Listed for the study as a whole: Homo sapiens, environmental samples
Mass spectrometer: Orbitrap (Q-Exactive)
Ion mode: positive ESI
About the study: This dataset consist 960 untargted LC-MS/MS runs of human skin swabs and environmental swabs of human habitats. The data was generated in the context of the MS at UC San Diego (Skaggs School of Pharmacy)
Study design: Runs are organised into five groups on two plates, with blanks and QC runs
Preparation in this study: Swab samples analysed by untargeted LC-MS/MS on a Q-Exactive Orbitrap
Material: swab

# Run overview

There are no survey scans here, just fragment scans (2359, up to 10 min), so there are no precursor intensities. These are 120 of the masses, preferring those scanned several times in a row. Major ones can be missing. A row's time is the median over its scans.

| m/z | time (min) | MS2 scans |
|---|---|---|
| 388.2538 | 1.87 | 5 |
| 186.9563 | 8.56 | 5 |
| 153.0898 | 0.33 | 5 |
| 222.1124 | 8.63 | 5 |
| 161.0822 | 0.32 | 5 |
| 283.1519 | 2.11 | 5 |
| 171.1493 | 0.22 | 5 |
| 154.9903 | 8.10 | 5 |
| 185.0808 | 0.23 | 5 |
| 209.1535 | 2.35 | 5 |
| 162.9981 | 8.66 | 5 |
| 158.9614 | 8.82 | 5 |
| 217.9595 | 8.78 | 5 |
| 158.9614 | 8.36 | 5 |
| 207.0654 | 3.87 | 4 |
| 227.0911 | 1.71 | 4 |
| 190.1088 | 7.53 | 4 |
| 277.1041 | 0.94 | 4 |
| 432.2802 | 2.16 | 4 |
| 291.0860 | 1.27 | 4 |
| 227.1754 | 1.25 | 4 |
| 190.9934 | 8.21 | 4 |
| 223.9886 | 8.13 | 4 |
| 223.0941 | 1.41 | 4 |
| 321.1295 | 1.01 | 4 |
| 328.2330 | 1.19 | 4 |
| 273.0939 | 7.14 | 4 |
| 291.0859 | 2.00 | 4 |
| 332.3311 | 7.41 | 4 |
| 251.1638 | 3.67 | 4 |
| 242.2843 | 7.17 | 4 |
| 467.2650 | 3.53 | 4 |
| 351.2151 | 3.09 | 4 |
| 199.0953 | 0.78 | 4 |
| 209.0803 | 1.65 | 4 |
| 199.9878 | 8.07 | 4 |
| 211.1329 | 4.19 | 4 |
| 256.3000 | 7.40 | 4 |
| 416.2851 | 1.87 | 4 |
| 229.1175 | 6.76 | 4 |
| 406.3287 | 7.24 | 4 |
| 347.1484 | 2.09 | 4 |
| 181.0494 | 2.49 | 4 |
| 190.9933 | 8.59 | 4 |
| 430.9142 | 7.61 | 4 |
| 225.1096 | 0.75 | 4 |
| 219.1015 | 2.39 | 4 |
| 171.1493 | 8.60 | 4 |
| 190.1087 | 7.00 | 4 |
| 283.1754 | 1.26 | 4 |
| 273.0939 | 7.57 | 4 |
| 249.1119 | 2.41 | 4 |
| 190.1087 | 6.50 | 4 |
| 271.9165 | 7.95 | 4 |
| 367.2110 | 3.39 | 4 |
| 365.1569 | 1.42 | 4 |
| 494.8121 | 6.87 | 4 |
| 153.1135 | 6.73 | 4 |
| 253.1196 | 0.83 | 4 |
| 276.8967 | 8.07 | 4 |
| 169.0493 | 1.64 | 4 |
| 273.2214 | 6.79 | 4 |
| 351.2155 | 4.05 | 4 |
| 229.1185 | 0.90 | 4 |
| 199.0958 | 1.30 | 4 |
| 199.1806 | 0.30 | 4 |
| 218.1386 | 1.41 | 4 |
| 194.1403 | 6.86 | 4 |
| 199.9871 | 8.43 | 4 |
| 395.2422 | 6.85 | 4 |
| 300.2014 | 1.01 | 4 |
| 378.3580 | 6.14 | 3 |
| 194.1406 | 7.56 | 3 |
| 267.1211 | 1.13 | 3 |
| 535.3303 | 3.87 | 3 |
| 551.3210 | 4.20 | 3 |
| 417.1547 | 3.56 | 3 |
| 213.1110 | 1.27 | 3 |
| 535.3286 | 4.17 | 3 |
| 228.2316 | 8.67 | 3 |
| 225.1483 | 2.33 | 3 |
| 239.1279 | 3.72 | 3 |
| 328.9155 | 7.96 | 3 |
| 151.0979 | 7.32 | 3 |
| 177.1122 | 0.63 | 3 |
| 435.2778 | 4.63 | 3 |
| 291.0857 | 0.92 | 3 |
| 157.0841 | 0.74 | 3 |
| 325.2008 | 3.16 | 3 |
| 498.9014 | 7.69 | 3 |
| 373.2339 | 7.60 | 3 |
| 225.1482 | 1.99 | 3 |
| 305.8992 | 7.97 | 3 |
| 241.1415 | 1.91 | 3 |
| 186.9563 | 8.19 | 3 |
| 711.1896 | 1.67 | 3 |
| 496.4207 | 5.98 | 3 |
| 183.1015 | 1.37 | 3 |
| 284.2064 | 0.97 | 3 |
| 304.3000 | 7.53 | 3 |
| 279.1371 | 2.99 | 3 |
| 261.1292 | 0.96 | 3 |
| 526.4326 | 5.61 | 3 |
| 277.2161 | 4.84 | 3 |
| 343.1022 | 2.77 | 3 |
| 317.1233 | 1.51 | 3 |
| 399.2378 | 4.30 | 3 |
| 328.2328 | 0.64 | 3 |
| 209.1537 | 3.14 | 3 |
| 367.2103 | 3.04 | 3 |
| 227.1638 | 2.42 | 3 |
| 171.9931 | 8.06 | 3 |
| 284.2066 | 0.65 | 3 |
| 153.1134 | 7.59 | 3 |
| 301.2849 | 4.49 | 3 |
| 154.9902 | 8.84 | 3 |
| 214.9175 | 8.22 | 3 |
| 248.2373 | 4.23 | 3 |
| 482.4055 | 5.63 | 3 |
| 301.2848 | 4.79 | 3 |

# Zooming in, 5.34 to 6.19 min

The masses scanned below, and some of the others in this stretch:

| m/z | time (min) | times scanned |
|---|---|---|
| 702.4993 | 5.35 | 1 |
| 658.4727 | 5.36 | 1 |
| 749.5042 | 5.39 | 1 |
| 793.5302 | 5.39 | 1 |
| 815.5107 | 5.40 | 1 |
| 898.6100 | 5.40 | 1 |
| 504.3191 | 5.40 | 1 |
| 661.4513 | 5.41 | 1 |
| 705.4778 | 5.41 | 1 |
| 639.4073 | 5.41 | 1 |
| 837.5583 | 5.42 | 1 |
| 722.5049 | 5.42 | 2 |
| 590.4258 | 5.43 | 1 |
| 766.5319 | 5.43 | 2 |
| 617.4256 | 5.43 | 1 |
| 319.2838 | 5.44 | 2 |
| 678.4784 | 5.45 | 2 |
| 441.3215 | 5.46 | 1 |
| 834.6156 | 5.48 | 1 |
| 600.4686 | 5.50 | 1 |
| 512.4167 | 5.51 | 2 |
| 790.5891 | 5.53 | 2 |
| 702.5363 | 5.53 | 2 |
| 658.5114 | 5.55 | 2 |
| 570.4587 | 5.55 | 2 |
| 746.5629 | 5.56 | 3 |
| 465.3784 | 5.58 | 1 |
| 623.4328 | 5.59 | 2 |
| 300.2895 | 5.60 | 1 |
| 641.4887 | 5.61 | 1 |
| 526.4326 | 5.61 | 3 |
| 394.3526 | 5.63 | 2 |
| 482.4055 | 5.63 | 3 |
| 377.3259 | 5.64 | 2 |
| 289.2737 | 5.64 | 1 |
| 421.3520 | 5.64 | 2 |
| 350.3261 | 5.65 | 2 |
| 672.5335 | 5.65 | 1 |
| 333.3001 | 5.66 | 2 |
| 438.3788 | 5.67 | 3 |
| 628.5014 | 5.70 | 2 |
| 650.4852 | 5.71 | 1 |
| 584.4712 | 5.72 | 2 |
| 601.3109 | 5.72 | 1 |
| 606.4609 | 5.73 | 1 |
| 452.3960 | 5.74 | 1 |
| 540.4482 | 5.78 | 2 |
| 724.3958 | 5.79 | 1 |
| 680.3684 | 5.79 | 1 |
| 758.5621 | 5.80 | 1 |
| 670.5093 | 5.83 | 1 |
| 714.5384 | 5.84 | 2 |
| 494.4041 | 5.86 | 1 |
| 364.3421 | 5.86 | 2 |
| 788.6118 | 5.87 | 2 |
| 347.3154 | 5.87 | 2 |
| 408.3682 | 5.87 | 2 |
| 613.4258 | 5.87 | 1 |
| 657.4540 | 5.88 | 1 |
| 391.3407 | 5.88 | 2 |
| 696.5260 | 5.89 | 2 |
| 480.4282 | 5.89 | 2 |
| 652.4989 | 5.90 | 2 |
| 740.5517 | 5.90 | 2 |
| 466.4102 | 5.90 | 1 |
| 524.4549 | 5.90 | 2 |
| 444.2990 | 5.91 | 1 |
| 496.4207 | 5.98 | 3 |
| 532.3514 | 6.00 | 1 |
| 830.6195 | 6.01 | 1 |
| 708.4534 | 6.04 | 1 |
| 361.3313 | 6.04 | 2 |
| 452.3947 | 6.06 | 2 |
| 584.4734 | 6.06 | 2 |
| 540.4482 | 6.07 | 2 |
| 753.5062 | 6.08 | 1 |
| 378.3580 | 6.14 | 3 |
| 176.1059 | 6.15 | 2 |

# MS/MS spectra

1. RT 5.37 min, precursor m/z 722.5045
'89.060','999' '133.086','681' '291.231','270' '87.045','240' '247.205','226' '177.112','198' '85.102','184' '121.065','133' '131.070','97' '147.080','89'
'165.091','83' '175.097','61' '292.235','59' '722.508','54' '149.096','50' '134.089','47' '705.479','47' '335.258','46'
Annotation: [M+NH4]+ of C37H68O12; a weak lead is CCCCCCCCCc1ccc(OCCOCCOCCOCCOCCOCCOCCOCCOCCOCCOCCO)cc1 or something close to it.
Chance of each structure for C37H68O12 [M+NH4]+: CCCCCCCCCc1ccc(OCCOCCOCCOCCOCCOCCOCCOCCOCCOCCOCCO)cc1, p=0.37; CCCCCCC(C)(C)c1ccc(OCCOCCOCCOCCOCCOCCOCCOCCOCCOCCOCCO)cc1, p=0.11; CCC(C)CCC(CC)c1ccc(OCCOCCOCCOCCOCCOCCOCCOCCOCCOCCOCCO)cc1, p=0.06; not listed, p=0.46
Assigned peaks: 722.508 = precursor; 705.479 = C37H69O12+; 335.258 = C21H35O3+; 291.231 = C19H31O2+; 247.205 = C17H27O+; 177.112 = C8H17O4+; 175.097 = C8H15O4+; 165.091 = C10H13O2+; 149.096 = C10H13O+; 147.080 = C10H11O+; 133.086 = C6H13O3+; 131.070 = C6H11O3+; 121.065 = C8H9O+; 89.060 = C4H9O2+; 87.045 = C4H7O2+; 85.102 = C6H13+

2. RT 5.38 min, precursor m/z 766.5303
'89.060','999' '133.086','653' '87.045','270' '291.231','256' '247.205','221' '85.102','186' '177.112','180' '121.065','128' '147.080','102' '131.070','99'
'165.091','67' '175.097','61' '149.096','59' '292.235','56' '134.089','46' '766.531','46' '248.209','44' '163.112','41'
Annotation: [M+NH4]+ of C39H72O13; a weak lead is CCCCCCCCCc1ccc(OCCOCCOCCOCCOCCOCCOCCOCCOCCOCCOCCOCCO)cc1 or something close to it.
Chance of each structure for C39H72O13 [M+NH4]+: CCCCCCCCCc1ccc(OCCOCCOCCOCCOCCOCCOCCOCCOCCOCCOCCOCCO)cc1, p=0.33; CCCCCCC(C)(C)c1ccc(OCCOCCOCCOCCOCCOCCOCCOCCOCCOCCOCCOCCO)cc1, p=0.04; not listed, p=0.63
Assigned peaks: 766.531 = precursor; 291.231 = C19H31O2+; 247.205 = C17H27O+; 177.112 = C8H17O4+; 175.097 = C8H15O4+; 165.091 = C10H13O2+; 163.112 = C11H15O+; 149.096 = C10H13O+; 147.080 = C10H11O+; 133.086 = C6H13O3+; 131.070 = C6H11O3+; 121.065 = C8H9O+; 89.060 = C4H9O2+; 87.045 = C4H7O2+; 85.102 = C6H13+

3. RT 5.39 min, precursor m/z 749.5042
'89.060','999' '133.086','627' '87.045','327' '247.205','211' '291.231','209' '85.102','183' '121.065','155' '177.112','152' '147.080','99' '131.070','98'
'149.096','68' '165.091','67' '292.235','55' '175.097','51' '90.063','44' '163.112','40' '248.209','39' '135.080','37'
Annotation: Comes out with scan 2, and the two masses fit one molecule, C39H72O13, as [M+NH4]+ there and [M+H]+ here. [M+H]+ of C39H72O13; a weak lead is CCCCCCCCCc1ccc(OCCOCCOCCOCCOCCOCCOCCOCCOCCOCCOCCOCCO)cc1 or something close to it.
Chance of each structure for C39H72O13 [M+H]+: CCCCCCCCCc1ccc(OCCOCCOCCOCCOCCOCCOCCOCCOCCOCCOCCOCCO)cc1, p=0.38; not listed, p=0.62
Assigned peaks: 291.231 = C19H31O2+; 247.205 = C17H27O+; 177.112 = C8H17O4+; 175.097 = C8H15O4+; 165.091 = C10H13O2+; 163.112 = C11H15O+; 149.096 = C10H13O+; 147.080 = C10H11O+; 133.086 = C6H13O3+; 131.070 = C6H11O3+; 121.065 = C8H9O+; 89.060 = C4H9O2+; 87.045 = C4H7O2+; 85.102 = C6H13+

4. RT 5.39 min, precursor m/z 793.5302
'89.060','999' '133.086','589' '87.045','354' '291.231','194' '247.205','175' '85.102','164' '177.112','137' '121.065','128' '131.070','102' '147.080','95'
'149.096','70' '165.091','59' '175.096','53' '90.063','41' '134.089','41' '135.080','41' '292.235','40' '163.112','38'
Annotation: [M+H]+ of C41H76O14; a weak lead is CCCCCCCCCc1ccc(OCCOCCOCCOCCOCCOCCOCCOCCOCCOCCOCCOCCOCCO)cc1 or something close to it. Class: Phenol ethers.
Chance of each structure for C41H76O14 [M+H]+: CCCCCCCCCc1ccc(OCCOCCOCCOCCOCCOCCOCCOCCOCCOCCOCCOCCOCCO)cc1, p=0.31; CCC(C)CCC(CC)c1ccc(OCCOCCOCCOCCOCCOCCOCCOCCOCCOCCOCCOCCOCCO)cc1, p=0.05; CCCCCCC(C)(C)c1ccc(OCCOCCOCCOCCOCCOCCOCCOCCOCCOCCOCCOCCOCCO)cc1, p=0.03; not listed, p=0.61
Assigned peaks: 291.231 = C19H31O2+; 247.205 = C17H27O+; 177.112 = C8H17O4+; 175.096 = C8H15O4+; 165.091 = C10H13O2+; 149.096 = C10H13O+; 147.080 = C10H11O+; 135.080 = C9H11O+; 133.086 = C6H13O3+; 131.070 = C6H11O3+; 121.065 = C8H9O+; 89.060 = C4H9O2+; 87.045 = C4H7O2+; 85.102 = C6H13+

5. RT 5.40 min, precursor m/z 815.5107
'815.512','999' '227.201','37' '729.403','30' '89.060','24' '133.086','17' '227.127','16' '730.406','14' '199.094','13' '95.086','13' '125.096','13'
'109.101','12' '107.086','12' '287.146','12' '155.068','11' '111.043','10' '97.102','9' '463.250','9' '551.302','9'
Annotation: Comes out with scan 4, and the two masses fit one molecule, C41H76O14, as [M+H]+ there and [M+Na]+ here. [M+Na]+ of C41H76O14; a weak lead is CCCCCCCCCc1ccc(OCCOCCOCCOCCOCCOCCOCCOCCOCCOCCOCCOCCOCCO)cc1 or something close to it. This ion alone may not settle the call.
Assigned peaks: 815.512 = precursor; 729.403 = C35H62NaO14+; 463.250 = C20H40NaO10+; 287.146 = C12H24NaO6+; 227.201 = C14H27O2+; 227.127 = C12H19O4+; 199.094 = C8H16NaO4+; 155.068 = C6H12NaO3+; 133.086 = C6H13O3+; 111.043 = C6H7O2+; 109.101 = C8H13+; 107.086 = C8H11+; 97.102 = C7H13+; 95.086 = C7H11+; 89.060 = C4H9O2+

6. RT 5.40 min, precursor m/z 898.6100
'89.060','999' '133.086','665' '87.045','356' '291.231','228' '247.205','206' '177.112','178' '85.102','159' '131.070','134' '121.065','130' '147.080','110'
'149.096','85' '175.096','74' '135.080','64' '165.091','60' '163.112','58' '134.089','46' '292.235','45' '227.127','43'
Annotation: [M+NH4]+ of C45H84O16; a weak lead is CCCCCCCCCc1ccc(OCCOCCOCCOCCOCCOCCOCCOCCOCCOCCOCCOCCOCCOCCOCCO)cc1 or something close to it.
Chance of each structure for C45H84O16 [M+NH4]+: CCCCCCCCCc1ccc(OCCOCCOCCOCCOCCOCCOCCOCCOCCOCCOCCOCCOCCOCCOCCO)cc1, p=0.39; CCC(C)CCC(CC)c1ccc(OCCOCCOCCOCCOCCOCCOCCOCCOCCOCCOCCOCCOCCOCCOCCO)cc1, p=0.04; not listed, p=0.57
Assigned peaks: 291.231 = C19H31O2+; 247.205 = C17H27O+; 227.127 = C12H19O4+; 177.112 = C8H17O4+; 175.096 = C8H15O4+; 165.091 = C10H13O2+; 163.112 = C11H15O+; 149.096 = C10H13O+; 147.080 = C10H11O+; 135.080 = C9H11O+; 133.086 = C6H13O3+; 131.070 = C6H11O3+; 121.065 = C8H9O+; 89.060 = C4H9O2+; 87.045 = C4H7O2+; 85.102 = C6H13+

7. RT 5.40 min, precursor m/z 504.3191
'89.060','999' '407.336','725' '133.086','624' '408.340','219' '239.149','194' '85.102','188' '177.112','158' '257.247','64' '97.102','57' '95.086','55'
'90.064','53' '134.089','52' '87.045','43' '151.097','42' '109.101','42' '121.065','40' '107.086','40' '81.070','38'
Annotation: Likely C12-alkyl-5-ethoxy-sulfate, CCCCCCCCCCCCOCCOCCOCCOCCOCCOS(=O)(=O)O or a close isomer (C22H46O9S, [M+NH4]+).
Assigned peaks: 407.336 = C22H47O6+; 257.247 = C16H33O2+; 239.149 = C10H23O6+; 177.112 = C8H17O4+; 151.097 = C6H15O4+; 133.086 = C6H13O3+; 121.065 = C8H9O+; 109.101 = C8H13+; 97.102 = C7H13+; 95.086 = C7H11+; 89.060 = C4H9O2+; 87.045 = C4H7O2+; 85.102 = C6H13+

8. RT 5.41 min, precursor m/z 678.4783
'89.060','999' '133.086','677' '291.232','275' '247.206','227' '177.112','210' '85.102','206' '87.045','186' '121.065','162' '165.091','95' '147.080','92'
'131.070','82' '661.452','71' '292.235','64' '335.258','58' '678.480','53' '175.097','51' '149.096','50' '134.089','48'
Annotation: [M+NH4]+ of C35H64O11; a weak lead is CCCCCCCCCc1ccc(OCCOCCOCCOCCOCCOCCOCCOCCOCCOCCO)cc1 or something close to it.
Chance of each structure for C35H64O11 [M+NH4]+: CCCCCCCCCc1ccc(OCCOCCOCCOCCOCCOCCOCCOCCOCCOCCO)cc1, p=0.18; CCCCCCC(C)(C)c1ccc(OCCOCCOCCOCCOCCOCCOCCOCCOCCOCCO)cc1, p=0.14; CC(C)CC(C)CC(C)c1ccc(OCCOCCOCCOCCOCCOCCOCCOCCOCCOCCO)cc1, p=0.06; not listed, p=0.62
Assigned peaks: 678.480 = precursor; 661.452 = C35H65O11+; 335.258 = C21H35O3+; 291.232 = C19H31O2+; 247.206 = C17H27O+; 177.112 = C8H17O4+; 175.097 = C8H15O4+; 165.091 = C10H13O2+; 149.096 = C10H13O+; 147.080 = C10H11O+; 133.086 = C6H13O3+; 131.070 = C6H11O3+; 121.065 = C8H9O+; 89.060 = C4H9O2+; 87.045 = C4H7O2+; 85.102 = C6H13+

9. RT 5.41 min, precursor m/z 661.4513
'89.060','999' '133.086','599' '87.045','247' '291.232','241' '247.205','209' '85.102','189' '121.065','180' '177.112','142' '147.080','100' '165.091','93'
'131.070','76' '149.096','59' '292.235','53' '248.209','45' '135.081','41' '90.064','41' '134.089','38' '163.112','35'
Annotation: Comes out with scan 8, and together they fit one molecule, C35H64O11, as [M+NH4]+ there and [M+H]+ here. [M+H]+ of C35H64O11; a weak lead is CCCCCCCCCc1ccc(OCCOCCOCCOCCOCCOCCOCCOCCOCCOCCO)cc1 or something close to it.
Chance of each structure for C35H64O11 [M+H]+: CCCCCCCCCc1ccc(OCCOCCOCCOCCOCCOCCOCCOCCOCCOCCO)cc1, p=0.28; CC(C)C(C)CC(C)(C)c1ccc(OCCOCCOCCOCCOCCOCCOCCOCCOCCOCCO)cc1, p=0.07; CCCCCCC(C)(C)c1ccc(OCCOCCOCCOCCOCCOCCOCCOCCOCCOCCO)cc1, p=0.03; CCC(C)CCC(CC)c1ccc(OCCOCCOCCOCCOCCOCCOCCOCCOCCOCCO)cc1, p=0.03; CC(C)CCCCCCc1ccc(OCCOCCOCCOCCOCCOCCOCCOCCOCCOCCO)cc1, p=0.03; not listed, p=0.56
Assigned peaks: 291.232 = C19H31O2+; 247.205 = C17H27O+; 177.112 = C8H17O4+; 165.091 = C10H13O2+; 149.096 = C10H13O+; 147.080 = C10H11O+; 135.081 = C9H11O+; 133.086 = C6H13O3+; 131.070 = C6H11O3+; 121.065 = C8H9O+; 89.060 = C4H9O2+; 87.045 = C4H7O2+; 85.102 = C6H13+

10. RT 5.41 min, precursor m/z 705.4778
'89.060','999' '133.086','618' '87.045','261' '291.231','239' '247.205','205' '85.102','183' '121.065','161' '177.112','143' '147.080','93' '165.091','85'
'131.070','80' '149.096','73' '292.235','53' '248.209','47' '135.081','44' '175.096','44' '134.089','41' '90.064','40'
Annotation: Appears at about the same time as scan 1, and together they fit one molecule, C37H68O12, as [M+NH4]+ there and [M+H]+ here. [M+H]+ of C37H68O12; a weak lead is CCCCCCCCCc1ccc(OCCOCCOCCOCCOCCOCCOCCOCCOCCOCCOCCO)cc1 or something close to it.
Chance of each structure for C37H68O12 [M+H]+: CCCCCCCCCc1ccc(OCCOCCOCCOCCOCCOCCOCCOCCOCCOCCOCCO)cc1, p=0.38; CCCCCCC(C)(C)c1ccc(OCCOCCOCCOCCOCCOCCOCCOCCOCCOCCOCCO)cc1, p=0.04; CCC(C)CCC(CC)c1ccc(OCCOCCOCCOCCOCCOCCOCCOCCOCCOCCOCCO)cc1, p=0.03; not listed, p=0.55
Assigned peaks: 291.231 = C19H31O2+; 247.205 = C17H27O+; 177.112 = C8H17O4+; 175.096 = C8H15O4+; 165.091 = C10H13O2+; 149.096 = C10H13O+; 147.080 = C10H11O+; 135.081 = C9H11O+; 133.086 = C6H13O3+; 131.070 = C6H11O3+; 121.065 = C8H9O+; 89.060 = C4H9O2+; 87.045 = C4H7O2+; 85.102 = C6H13+

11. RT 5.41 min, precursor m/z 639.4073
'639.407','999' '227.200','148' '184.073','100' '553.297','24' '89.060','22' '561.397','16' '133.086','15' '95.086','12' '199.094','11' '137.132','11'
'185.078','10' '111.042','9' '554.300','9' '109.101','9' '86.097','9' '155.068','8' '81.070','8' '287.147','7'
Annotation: By mass alone: 137.132 C10H17+, 133.086 C6H13O3+, 109.101 C8H13+, 95.086 C7H11+, 89.060 C4H9O2+, 86.097 C5H12N+, 81.070 C6H9+.

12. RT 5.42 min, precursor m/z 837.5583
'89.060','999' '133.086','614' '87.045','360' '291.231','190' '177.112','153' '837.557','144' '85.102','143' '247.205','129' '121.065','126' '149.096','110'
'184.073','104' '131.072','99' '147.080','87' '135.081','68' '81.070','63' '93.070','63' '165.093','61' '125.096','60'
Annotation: [M+H]+ of C43H80O15; a weak lead is CCCCCCCCCc1ccc(OCCOCCOCCOCCOCCOCCOCCOCCOCCOCCOCCOCCOCCOCCO)cc1 or something close to it.
Chance of each structure for C43H80O15 [M+H]+: CCCCCCCCCc1ccc(OCCOCCOCCOCCOCCOCCOCCOCCOCCOCCOCCOCCOCCOCCO)cc1, p=0.42; CCC(C)CCC(CC)c1ccc(OCCOCCOCCOCCOCCOCCOCCOCCOCCOCCOCCOCCOCCOCCO)cc1, p=0.03; not listed, p=0.55
Assigned peaks: 837.557 = precursor; 291.231 = C19H31O2+; 247.205 = C17H27O+; 177.112 = C8H17O4+; 149.096 = C10H13O+; 147.080 = C10H11O+; 135.081 = C9H11O+; 133.086 = C6H13O3+; 121.065 = C8H9O+; 93.070 = C7H9+; 89.060 = C4H9O2+; 87.045 = C4H7O2+; 85.102 = C6H13+; 81.070 = C6H9+

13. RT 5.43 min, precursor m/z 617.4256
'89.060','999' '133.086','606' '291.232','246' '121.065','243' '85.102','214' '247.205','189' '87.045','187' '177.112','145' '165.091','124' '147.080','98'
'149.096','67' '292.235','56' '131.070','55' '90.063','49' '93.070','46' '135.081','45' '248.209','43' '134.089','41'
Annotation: Nonoxynol-9, CCCCCCCCCc1ccc(OCCOCCOCCOCCOCCOCCOCCOCCOCCO)cc1 or a close isomer (C33H60O10, [M+H]+). Class: Phenol ethers.
Chance of each structure for C33H60O10 [M+H]+: Nonoxynol-9, CCCCCCCCCc1ccc(OCCOCCOCCOCCOCCOCCOCCOCCOCCO)cc1, p=0.38; CCC(C)CC(C)(CC)c1ccc(OCCOCCOCCOCCOCCOCCOCCOCCOCCO)cc1, p=0.13; CCC(C)CCC(CC)c1ccc(OCCOCCOCCOCCOCCOCCOCCOCCOCCO)cc1, p=0.09; CCCCCCC(C)(C)c1ccc(OCCOCCOCCOCCOCCOCCOCCOCCOCCO)cc1, p=0.06; not listed, p=0.34
Assigned peaks: 291.232 = C19H31O2+; 247.205 = C17H27O+; 177.112 = C8H17O4+; 165.091 = C10H13O2+; 149.096 = C10H13O+; 147.080 = C10H11O+; 135.081 = C9H11O+; 133.086 = C6H13O3+; 131.070 = C6H11O3+; 121.065 = C8H9O+; 93.070 = C7H9+; 89.060 = C4H9O2+; 87.045 = C4H7O2+; 85.102 = C6H13+

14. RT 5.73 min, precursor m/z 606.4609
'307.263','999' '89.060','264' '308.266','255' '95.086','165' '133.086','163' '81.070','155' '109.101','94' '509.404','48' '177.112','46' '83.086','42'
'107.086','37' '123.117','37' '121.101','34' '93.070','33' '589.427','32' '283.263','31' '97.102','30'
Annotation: By mass alone: 133.086 C6H13O3+, 109.101 C8H13+, 95.086 C7H11+, 89.060 C4H9O2+, 81.070 C6H9+.

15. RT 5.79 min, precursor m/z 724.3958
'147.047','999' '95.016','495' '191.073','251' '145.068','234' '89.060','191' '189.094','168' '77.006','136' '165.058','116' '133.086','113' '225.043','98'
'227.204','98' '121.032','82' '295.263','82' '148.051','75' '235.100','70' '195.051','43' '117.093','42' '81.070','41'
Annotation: By mass alone: 133.086 C6H13O3+, 89.060 C4H9O2+.

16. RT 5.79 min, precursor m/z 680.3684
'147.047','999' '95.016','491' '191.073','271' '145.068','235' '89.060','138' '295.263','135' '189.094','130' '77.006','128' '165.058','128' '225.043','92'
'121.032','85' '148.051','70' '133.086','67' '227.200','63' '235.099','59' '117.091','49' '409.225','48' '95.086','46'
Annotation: By mass alone: 133.086 C6H13O3+, 89.060 C4H9O2+. Tentative formulas, best first: C32H58NO12S+, score 0.17.

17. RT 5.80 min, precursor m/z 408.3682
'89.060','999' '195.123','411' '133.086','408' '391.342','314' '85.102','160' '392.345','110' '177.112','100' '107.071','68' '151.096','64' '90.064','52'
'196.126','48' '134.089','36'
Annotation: [M+NH4]+ of C22H46O5; a weak lead is 2-[2-[2-(2-tetradecoxyethoxy)ethoxy]ethoxy]ethanol, CCCCCCCCCCCCCCOCCOCCOCCOCCO or something close to it.
Assigned peaks: 391.342 = C22H47O5+; 195.123 = C8H19O5+; 151.096 = C6H15O4+; 107.071 = C4H11O3+; 85.102 = C6H13+

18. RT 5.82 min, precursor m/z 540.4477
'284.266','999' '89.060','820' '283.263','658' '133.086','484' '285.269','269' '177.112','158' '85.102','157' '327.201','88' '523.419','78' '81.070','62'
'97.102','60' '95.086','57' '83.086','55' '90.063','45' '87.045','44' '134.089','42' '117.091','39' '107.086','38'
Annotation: Likely formula C28H58O8 ([M+NH4]+, ion C28H62NO8+). This scan alone may not settle the call.
Chance of each structure for C28H58O8 [M+NH4]+: CCCCCCCCCCCCCCOCCOCCOCCOCCOCCOCCOCCO, p=0.24; not listed, p=0.76
Assigned peaks: 523.419 = C28H59O8+; 327.201 = C14H31O8+; 283.263 = C18H35O2+; 97.102 = C7H13+; 95.086 = C7H11+; 87.045 = C4H7O2+; 85.102 = C6H13+; 83.086 = C6H11+; 81.070 = C6H9+

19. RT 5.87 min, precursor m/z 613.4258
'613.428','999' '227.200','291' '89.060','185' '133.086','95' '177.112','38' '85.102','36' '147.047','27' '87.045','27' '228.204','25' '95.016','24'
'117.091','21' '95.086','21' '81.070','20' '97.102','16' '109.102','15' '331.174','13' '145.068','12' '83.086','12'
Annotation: Ion formula probably C32H62NaO9+. This ion alone may not settle the call.
Assigned peaks: 613.428 = precursor; 227.200 = C14H27O2+; 117.091 = C6H13O2+; 109.102 = C8H13+; 97.102 = C7H13+; 95.086 = C7H11+; 87.045 = C4H7O2+; 85.102 = C6H13+; 83.086 = C6H11+; 81.070 = C6H9+

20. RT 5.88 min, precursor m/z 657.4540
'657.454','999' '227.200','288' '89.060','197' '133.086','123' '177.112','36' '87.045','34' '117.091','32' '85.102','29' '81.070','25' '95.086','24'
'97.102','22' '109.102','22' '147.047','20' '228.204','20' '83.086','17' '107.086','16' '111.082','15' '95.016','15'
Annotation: By mass alone: 133.086 C6H13O3+, 117.091 C6H13O2+, 109.102 C8H13+, 107.086 C8H11+, 97.102 C7H13+, 95.086 C7H11+, 89.060 C4H9O2+, 85.102 C6H13+, 83.086 C6H11+, 81.070 C6H9+.

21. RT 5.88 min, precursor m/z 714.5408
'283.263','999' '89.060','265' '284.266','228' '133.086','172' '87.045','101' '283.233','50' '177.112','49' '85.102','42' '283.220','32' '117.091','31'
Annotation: By mass alone: 133.086 C6H13O3+, 89.060 C4H9O2+, 87.045 C4H7O2+.

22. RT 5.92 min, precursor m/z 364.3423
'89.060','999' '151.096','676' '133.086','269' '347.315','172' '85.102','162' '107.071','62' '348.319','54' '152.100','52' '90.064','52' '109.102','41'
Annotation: [M+NH4]+ of C20H42O4; a weak lead is 2-[2-(2-tetradecoxyethoxy)ethoxy]ethanol, CCCCCCCCCCCCCCOCCOCCOCCO or something close to it. Class: Organooxygen compounds.
Assigned peaks: 347.315 = C20H43O4+; 151.096 = C6H15O4+; 109.102 = C8H13+; 107.071 = C4H11O3+; 85.102 = C6H13+

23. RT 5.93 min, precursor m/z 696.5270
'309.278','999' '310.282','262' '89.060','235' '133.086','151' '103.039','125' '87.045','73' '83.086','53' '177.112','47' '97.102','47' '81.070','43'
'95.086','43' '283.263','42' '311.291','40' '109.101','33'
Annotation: Ion formula probably C36H74NO11+. This scan alone may not settle the call.
Chance of each structure for C36H70O11 [M+NH4]+: CCCCCCCCCCCC(=O)OCCOCCOCCOCCOCCOCCOCCOCCOC(=O)CCCCCCC, p=0.32; CCCCCCCCCCCC(=O)OCCOCCOCCOCCOCCOCCOCCOCCOC(=O)C(CC)CCCC, p=0.07; not listed, p=0.61
Assigned peaks: 309.278 = C20H37O2+; 283.263 = C18H35O2+; 177.112 = C8H17O4+; 133.086 = C6H13O3+; 103.039 = C4H7O3+; 97.102 = C7H13+; 95.086 = C7H11+; 89.060 = C4H9O2+; 87.045 = C4H7O2+; 83.086 = C6H11+; 81.070 = C6H9+

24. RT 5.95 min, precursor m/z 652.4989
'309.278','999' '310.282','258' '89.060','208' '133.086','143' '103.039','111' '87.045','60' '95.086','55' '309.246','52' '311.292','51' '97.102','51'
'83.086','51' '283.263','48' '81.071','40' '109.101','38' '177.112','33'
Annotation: [M+NH4]+ of C34H66O10; a weak lead is CCCCCCCCC=CCCCCCCCC(=O)OCCOCCOCCOCCOCCOCCOCCOCCO or something close to it.
Assigned peaks: 309.278 = C20H37O2+; 283.263 = C18H35O2+; 103.039 = C4H7O3+; 97.102 = C7H13+; 95.086 = C7H11+; 87.045 = C4H7O2+; 83.086 = C6H11+

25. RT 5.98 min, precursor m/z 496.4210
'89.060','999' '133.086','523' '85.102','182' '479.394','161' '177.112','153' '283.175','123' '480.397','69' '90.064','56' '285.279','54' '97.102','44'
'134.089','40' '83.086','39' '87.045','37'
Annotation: [M+NH4]+ of C26H54O7; a weak lead is 3,6,9,12,15,18-Hexaoxadotriacontan-1-ol, CCCCCCCCCCCCCCOCCOCCOCCOCCOCCOCCO or something close to it. Class: Organooxygen compounds.
Assigned peaks: 479.394 = C26H55O7+; 283.175 = C12H27O7+; 97.102 = C7H13+; 85.102 = C6H13+

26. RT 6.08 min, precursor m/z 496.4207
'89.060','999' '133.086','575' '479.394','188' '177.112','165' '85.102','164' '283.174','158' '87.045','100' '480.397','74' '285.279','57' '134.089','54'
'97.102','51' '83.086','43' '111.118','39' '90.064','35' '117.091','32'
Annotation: [M+NH4]+ of C26H54O7; a weak lead is 3,6,9,12,15,18-Hexaoxadotriacontan-1-ol, CCCCCCCCCCCCCCOCCOCCOCCOCCOCCOCCO or something close to it.
Assigned peaks: 479.394 = C26H55O7+; 283.174 = C12H27O7+; 97.102 = C7H13+; 87.045 = C4H7O2+; 85.102 = C6H13+; 83.086 = C6H11+

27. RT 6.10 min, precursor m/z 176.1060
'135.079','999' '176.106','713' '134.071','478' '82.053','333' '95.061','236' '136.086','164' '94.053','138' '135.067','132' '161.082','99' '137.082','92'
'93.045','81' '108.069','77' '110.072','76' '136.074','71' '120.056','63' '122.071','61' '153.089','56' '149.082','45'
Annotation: By mass alone: 161.082 C8H9N4+, 137.082 C6H9N4+, 135.067 C6H7N4+, 134.071 C7H8N3+, 122.071 C6H8N3+, 120.056 C6H6N3+, 110.072 C5H8N3+.

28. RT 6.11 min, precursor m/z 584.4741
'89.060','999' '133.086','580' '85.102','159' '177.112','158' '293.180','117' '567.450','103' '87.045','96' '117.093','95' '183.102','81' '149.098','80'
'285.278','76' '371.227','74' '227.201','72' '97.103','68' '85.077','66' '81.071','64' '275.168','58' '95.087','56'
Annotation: Likely formula C30H62O9 ([M+NH4]+, ion C30H66NO9+). This scan alone may not settle the call.
Chance of each structure for C30H62O9 [M+NH4]+: CCCCCCCCCCCCCCOCCOCCOCCOCCOCCOCCOCCOCCO, p=0.42; not listed, p=0.58
Assigned peaks: 371.227 = C16H35O9+; 285.278 = C18H37O2+; 227.201 = C14H27O2+; 183.102 = C10H15O3+; 177.112 = C8H17O4+; 133.086 = C6H13O3+; 89.060 = C4H9O2+; 87.045 = C4H7O2+; 85.102 = C6H13+

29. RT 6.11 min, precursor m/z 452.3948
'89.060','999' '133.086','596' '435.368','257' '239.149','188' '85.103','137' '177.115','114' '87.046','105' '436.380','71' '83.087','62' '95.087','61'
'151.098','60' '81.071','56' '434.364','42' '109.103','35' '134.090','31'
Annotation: [M+NH4]+ of C24H50O6; a weak lead is CCCCCCCCCCCCCCOCCOCCOCCOCCOCCO or something close to it.
Assigned peaks: 435.368 = C24H51O6+; 239.149 = C10H23O6+

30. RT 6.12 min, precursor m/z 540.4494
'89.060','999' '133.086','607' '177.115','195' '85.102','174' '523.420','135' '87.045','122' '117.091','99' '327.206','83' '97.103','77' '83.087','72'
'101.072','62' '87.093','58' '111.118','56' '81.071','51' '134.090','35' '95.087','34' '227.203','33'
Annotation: [M+NH4]+ of C28H58O8; a weak lead is CCCCCCCCCCCCCCOCCOCCOCCOCCOCCOCCOCCO or something close to it. Class: Organooxygen compounds.
Assigned peaks: 523.420 = C28H59O8+; 117.091 = C6H13O2+; 87.045 = C4H7O2+; 85.102 = C6H13+

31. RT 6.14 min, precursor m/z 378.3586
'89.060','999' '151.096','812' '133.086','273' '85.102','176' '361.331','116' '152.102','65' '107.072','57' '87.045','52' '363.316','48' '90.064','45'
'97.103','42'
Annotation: [M+NH4]+ of C21H44O4; a weak lead is 2-[2-(2-pentadecoxyethoxy)ethoxy]ethanol, CCCCCCCCCCCCCCCOCCOCCOCCO or something close to it. Class: Organooxygen compounds.
Assigned peaks: 361.331 = C21H45O4+; 151.096 = C6H15O4+; 85.102 = C6H13+

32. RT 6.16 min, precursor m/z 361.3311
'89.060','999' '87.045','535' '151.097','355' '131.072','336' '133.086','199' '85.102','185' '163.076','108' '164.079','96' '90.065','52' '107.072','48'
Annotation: [M+H]+ of C21H44O4; a weak lead is 2-[2-(2-pentadecoxyethoxy)ethoxy]ethanol, CCCCCCCCCCCCCCCOCCOCCOCCO or something close to it.
Assigned peaks: 151.097 = C6H15O4+; 87.045 = C4H7O2+; 85.102 = C6H13+

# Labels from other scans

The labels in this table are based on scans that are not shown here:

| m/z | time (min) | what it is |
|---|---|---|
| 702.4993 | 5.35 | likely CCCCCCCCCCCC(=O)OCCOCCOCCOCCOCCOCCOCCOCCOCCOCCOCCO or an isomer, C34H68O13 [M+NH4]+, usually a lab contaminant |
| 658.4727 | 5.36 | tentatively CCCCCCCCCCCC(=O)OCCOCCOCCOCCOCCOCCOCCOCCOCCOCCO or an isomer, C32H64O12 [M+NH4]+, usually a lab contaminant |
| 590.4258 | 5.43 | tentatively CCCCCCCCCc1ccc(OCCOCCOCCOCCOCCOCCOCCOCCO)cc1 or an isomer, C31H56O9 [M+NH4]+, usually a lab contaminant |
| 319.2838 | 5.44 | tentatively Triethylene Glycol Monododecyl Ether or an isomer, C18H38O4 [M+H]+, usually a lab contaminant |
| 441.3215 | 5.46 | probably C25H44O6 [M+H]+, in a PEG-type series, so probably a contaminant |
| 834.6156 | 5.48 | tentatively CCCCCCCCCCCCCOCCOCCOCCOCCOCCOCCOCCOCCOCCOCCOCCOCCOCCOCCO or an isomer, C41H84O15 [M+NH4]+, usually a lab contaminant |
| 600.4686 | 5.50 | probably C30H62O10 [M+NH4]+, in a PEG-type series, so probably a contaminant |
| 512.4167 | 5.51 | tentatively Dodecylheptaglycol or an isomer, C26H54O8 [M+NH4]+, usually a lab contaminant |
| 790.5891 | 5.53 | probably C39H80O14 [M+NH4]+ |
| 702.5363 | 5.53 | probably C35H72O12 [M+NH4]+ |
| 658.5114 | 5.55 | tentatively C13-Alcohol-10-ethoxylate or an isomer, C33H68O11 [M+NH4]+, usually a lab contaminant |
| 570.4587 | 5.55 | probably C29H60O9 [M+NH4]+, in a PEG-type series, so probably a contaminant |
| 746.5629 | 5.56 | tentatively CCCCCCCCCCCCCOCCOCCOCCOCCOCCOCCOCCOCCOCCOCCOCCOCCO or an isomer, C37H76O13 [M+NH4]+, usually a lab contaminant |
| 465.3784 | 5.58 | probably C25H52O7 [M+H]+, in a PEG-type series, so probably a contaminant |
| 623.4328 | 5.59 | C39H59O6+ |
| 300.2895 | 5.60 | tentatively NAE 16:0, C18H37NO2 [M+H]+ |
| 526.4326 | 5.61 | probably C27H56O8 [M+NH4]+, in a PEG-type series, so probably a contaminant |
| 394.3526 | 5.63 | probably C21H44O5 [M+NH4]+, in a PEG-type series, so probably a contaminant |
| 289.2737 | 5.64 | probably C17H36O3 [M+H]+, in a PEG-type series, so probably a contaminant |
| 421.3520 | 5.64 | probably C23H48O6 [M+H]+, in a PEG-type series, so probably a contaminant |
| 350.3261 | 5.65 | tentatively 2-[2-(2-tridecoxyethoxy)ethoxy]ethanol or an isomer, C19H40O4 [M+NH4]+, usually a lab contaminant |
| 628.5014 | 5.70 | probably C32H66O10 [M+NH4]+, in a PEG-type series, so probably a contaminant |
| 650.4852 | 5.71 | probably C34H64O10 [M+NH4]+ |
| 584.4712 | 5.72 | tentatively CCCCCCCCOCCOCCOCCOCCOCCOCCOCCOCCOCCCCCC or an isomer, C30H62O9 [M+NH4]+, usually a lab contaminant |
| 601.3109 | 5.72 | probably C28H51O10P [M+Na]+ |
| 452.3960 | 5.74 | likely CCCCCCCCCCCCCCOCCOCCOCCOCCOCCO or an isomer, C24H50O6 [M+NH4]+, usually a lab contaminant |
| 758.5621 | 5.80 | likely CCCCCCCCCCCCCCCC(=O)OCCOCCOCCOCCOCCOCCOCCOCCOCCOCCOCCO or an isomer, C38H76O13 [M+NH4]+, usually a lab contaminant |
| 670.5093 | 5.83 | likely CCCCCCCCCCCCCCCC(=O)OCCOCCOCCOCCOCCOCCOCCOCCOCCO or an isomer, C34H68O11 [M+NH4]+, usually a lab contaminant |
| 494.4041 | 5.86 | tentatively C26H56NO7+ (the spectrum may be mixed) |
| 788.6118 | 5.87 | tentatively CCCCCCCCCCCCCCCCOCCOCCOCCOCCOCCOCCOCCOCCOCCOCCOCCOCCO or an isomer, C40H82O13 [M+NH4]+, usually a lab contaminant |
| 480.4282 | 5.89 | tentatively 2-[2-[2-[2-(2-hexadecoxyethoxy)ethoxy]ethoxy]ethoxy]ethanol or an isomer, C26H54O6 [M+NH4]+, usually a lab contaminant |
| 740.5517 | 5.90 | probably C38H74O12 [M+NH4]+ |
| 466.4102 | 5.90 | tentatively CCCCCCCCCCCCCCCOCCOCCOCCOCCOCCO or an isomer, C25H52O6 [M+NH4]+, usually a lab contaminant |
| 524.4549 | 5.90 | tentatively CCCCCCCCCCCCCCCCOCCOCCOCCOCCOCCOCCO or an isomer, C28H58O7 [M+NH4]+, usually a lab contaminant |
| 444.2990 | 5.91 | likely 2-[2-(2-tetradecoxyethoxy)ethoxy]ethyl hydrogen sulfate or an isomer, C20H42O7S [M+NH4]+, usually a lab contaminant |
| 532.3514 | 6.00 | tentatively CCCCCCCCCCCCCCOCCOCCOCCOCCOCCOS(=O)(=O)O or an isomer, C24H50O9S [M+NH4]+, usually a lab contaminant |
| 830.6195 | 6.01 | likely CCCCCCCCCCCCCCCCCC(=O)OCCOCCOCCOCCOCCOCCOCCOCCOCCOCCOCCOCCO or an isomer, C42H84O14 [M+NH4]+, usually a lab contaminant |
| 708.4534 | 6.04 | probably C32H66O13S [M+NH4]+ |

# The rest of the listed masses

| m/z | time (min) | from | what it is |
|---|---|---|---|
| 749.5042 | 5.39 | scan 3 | tentatively CCCCCCCCCc1ccc(OCCOCCOCCOCCOCCOCCOCCOCCOCCOCCOCCOCCO)cc1 or an isomer, C39H72O13 [M+H]+, usually a lab contaminant |
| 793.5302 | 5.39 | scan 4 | tentatively CCCCCCCCCc1ccc(OCCOCCOCCOCCOCCOCCOCCOCCOCCOCCOCCOCCOCCO)cc1 or an isomer, C41H76O14 [M+H]+, usually a lab contaminant |
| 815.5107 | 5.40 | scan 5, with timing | probably [M+Na]+ of the molecule that gives 793.5302 (C41H76O14), usually a lab contaminant |
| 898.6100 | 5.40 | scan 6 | tentatively CCCCCCCCCc1ccc(OCCOCCOCCOCCOCCOCCOCCOCCOCCOCCOCCOCCOCCOCCOCCO)cc1 or an isomer, C45H84O16 [M+NH4]+, usually a lab contaminant |
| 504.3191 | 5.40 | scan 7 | likely C12-alkyl-5-ethoxy-sulfate or an isomer, C22H46O9S [M+NH4]+, usually a lab contaminant |
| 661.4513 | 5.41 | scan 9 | tentatively CCCCCCCCCc1ccc(OCCOCCOCCOCCOCCOCCOCCOCCOCCOCCO)cc1 or an isomer, C35H64O11 [M+H]+, usually a lab contaminant |
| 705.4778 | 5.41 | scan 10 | tentatively CCCCCCCCCc1ccc(OCCOCCOCCOCCOCCOCCOCCOCCOCCOCCOCCO)cc1 or an isomer, C37H68O12 [M+H]+, usually a lab contaminant |
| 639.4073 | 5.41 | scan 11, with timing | probably [M+Na]+ of the molecule that gives 617.4256 (Nonoxynol-9 or an isomer), usually a lab contaminant |
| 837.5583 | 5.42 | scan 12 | tentatively CCCCCCCCCc1ccc(OCCOCCOCCOCCOCCOCCOCCOCCOCCOCCOCCOCCOCCOCCO)cc1 or an isomer, C43H80O15 [M+H]+, usually a lab contaminant |
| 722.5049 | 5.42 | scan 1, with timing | probably [M+NH4]+ of the molecule that gives 705.4778 (C37H68O12), usually a lab contaminant |
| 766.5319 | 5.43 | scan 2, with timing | probably [M+NH4]+ of the molecule that gives 749.5042 (C39H72O13), usually a lab contaminant |
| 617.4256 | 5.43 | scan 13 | Nonoxynol-9 or an isomer, C33H60O10 [M+H]+, usually a lab contaminant |
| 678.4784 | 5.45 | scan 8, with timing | probably [M+NH4]+ of the molecule that gives 661.4513 (C35H64O11), usually a lab contaminant |
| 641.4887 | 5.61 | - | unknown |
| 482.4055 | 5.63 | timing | probably [M+NH4]+ of the molecule that gives 465.3784 (C25H52O7), in a PEG-type series, so probably a contaminant |
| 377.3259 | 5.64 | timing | probably [M+H]+ of the molecule that gives 394.3526 (C21H44O5), in a PEG-type series, so probably a contaminant |
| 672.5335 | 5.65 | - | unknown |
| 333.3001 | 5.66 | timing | probably [M+H]+ of the molecule that gives 350.3261 (tentatively 2-[2-(2-tridecoxyethoxy)ethoxy]ethanol or an isomer), usually a lab contaminant |
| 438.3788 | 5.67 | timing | probably [M+NH4]+ of the molecule that gives 421.3520 (C23H48O6), in a PEG-type series, so probably a contaminant |
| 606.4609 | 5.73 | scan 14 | unknown |
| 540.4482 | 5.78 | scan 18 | probably C28H58O8 [M+NH4]+, in a PEG-type series, so probably a contaminant |
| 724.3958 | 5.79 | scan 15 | unknown |
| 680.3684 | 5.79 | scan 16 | unknown |
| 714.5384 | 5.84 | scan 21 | unknown |
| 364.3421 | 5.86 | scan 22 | tentatively 2-[2-(2-tetradecoxyethoxy)ethoxy]ethanol or an isomer, C20H42O4 [M+NH4]+, usually a lab contaminant |
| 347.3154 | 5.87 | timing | probably [M+H]+ of the molecule that gives 364.3421 (tentatively 2-[2-(2-tetradecoxyethoxy)ethoxy]ethanol or an isomer), usually a lab contaminant |
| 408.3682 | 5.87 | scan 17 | tentatively 2-[2-[2-(2-tetradecoxyethoxy)ethoxy]ethoxy]ethanol or an isomer, C22H46O5 [M+NH4]+, usually a lab contaminant |
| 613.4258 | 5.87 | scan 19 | tentatively C32H62NaO9+ |
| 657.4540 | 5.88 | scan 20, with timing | probably [M+Na]+ of the molecule that gives 652.4989 (C34H66O10), usually a lab contaminant |
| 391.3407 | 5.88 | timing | probably [M+H]+ of the molecule that gives 408.3682 (C22H46O5), usually a lab contaminant |
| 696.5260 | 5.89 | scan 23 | tentatively C36H74NO11+ |
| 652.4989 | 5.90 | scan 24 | tentatively CCCCCCCCC=CCCCCCCCC(=O)OCCOCCOCCOCCOCCOCCOCCOCCO or an isomer, C34H66O10 [M+NH4]+, usually a lab contaminant |
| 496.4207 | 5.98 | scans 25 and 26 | tentatively 3,6,9,12,15,18-Hexaoxadotriacontan-1-ol or an isomer, C26H54O7 [M+NH4]+, usually a lab contaminant |
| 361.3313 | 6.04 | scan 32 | tentatively 2-[2-(2-pentadecoxyethoxy)ethoxy]ethanol or an isomer, C21H44O4 [M+H]+, usually a lab contaminant |
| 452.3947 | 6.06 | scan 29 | tentatively CCCCCCCCCCCCCCOCCOCCOCCOCCOCCO or an isomer, C24H50O6 [M+NH4]+, usually a lab contaminant |
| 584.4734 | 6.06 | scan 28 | probably C30H62O9 [M+NH4]+, in a PEG-type series, so probably a contaminant |
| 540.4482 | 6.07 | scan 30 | tentatively CCCCCCCCCCCCCCOCCOCCOCCOCCOCCOCCOCCO or an isomer, C28H58O8 [M+NH4]+, usually a lab contaminant |
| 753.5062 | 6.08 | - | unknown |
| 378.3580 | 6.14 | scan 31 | tentatively 2-[2-(2-pentadecoxyethoxy)ethoxy]ethanol or an isomer, C21H44O4 [M+NH4]+, usually a lab contaminant |
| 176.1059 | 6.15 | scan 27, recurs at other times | unknown (perhaps background, or a peak's tail) |

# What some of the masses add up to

- At 5.39 min, 2 masses probably come from one molecule, tentatively CCCCCCCCCc1ccc(OCCOCCOCCOCCOCCOCCOCCOCCOCCOCCOCCOCCO)cc1 or an isomer (C39H72O13), usually a lab contaminant: 749.5042 [M+H]+ and 766.5319 [M+NH4]+.
- At 5.39 min, 2 masses probably come from one molecule, tentatively CCCCCCCCCc1ccc(OCCOCCOCCOCCOCCOCCOCCOCCOCCOCCOCCOCCOCCO)cc1 or an isomer (C41H76O14), usually a lab contaminant: 793.5302 [M+H]+ and 815.5107 [M+Na]+.
- At 5.41 min, 2 masses probably come from one molecule, tentatively CCCCCCCCCc1ccc(OCCOCCOCCOCCOCCOCCOCCOCCOCCOCCO)cc1 or an isomer (C35H64O11), usually a lab contaminant: 661.4513 [M+H]+ and 678.4784 [M+NH4]+.
- At 5.41 min, 2 masses probably come from one molecule, tentatively CCCCCCCCCc1ccc(OCCOCCOCCOCCOCCOCCOCCOCCOCCOCCOCCO)cc1 or an isomer (C37H68O12), usually a lab contaminant: 705.4778 [M+H]+ and 722.5049 [M+NH4]+.
- At 5.43 min, 2 masses probably come from one molecule, Nonoxynol-9 or an isomer (C33H60O10), usually a lab contaminant: 617.4256 [M+H]+ and 639.4073 [M+Na]+.
- At 5.58 min, 2 masses probably come from one molecule, C25H52O7, in a PEG-type series, so probably a contaminant: 465.3784 [M+H]+ and 482.4055 [M+NH4]+.
- At 5.63 min, 2 masses probably come from one molecule, C21H44O5, in a PEG-type series, so probably a contaminant: 394.3526 [M+NH4]+ and 377.3259 [M+H]+.
- At 5.64 min, 2 masses probably come from one molecule, C23H48O6, in a PEG-type series, so probably a contaminant: 421.3520 [M+H]+ and 438.3788 [M+NH4]+.
- At 5.65 min, 2 masses probably come from one molecule, tentatively 2-[2-(2-tridecoxyethoxy)ethoxy]ethanol or an isomer (C19H40O4), usually a lab contaminant: 350.3261 [M+NH4]+ and 333.3001 [M+H]+.
- At 5.86 min, 2 masses probably come from one molecule, tentatively 2-[2-(2-tetradecoxyethoxy)ethoxy]ethanol or an isomer (C20H42O4), usually a lab contaminant: 364.3421 [M+NH4]+ and 347.3154 [M+H]+.
- At 5.87 min, 2 masses probably come from one molecule, tentatively 2-[2-[2-(2-tetradecoxyethoxy)ethoxy]ethoxy]ethanol or an isomer (C22H46O5), usually a lab contaminant: 408.3682 [M+NH4]+ and 391.3407 [M+H]+.
- At 5.90 min, 2 masses probably come from one molecule, tentatively CCCCCCCCC=CCCCCCCCC(=O)OCCOCCOCCOCCOCCOCCOCCOCCO or an isomer (C34H66O10), usually a lab contaminant: 652.4989 [M+NH4]+ and 657.4540 [M+Na]+.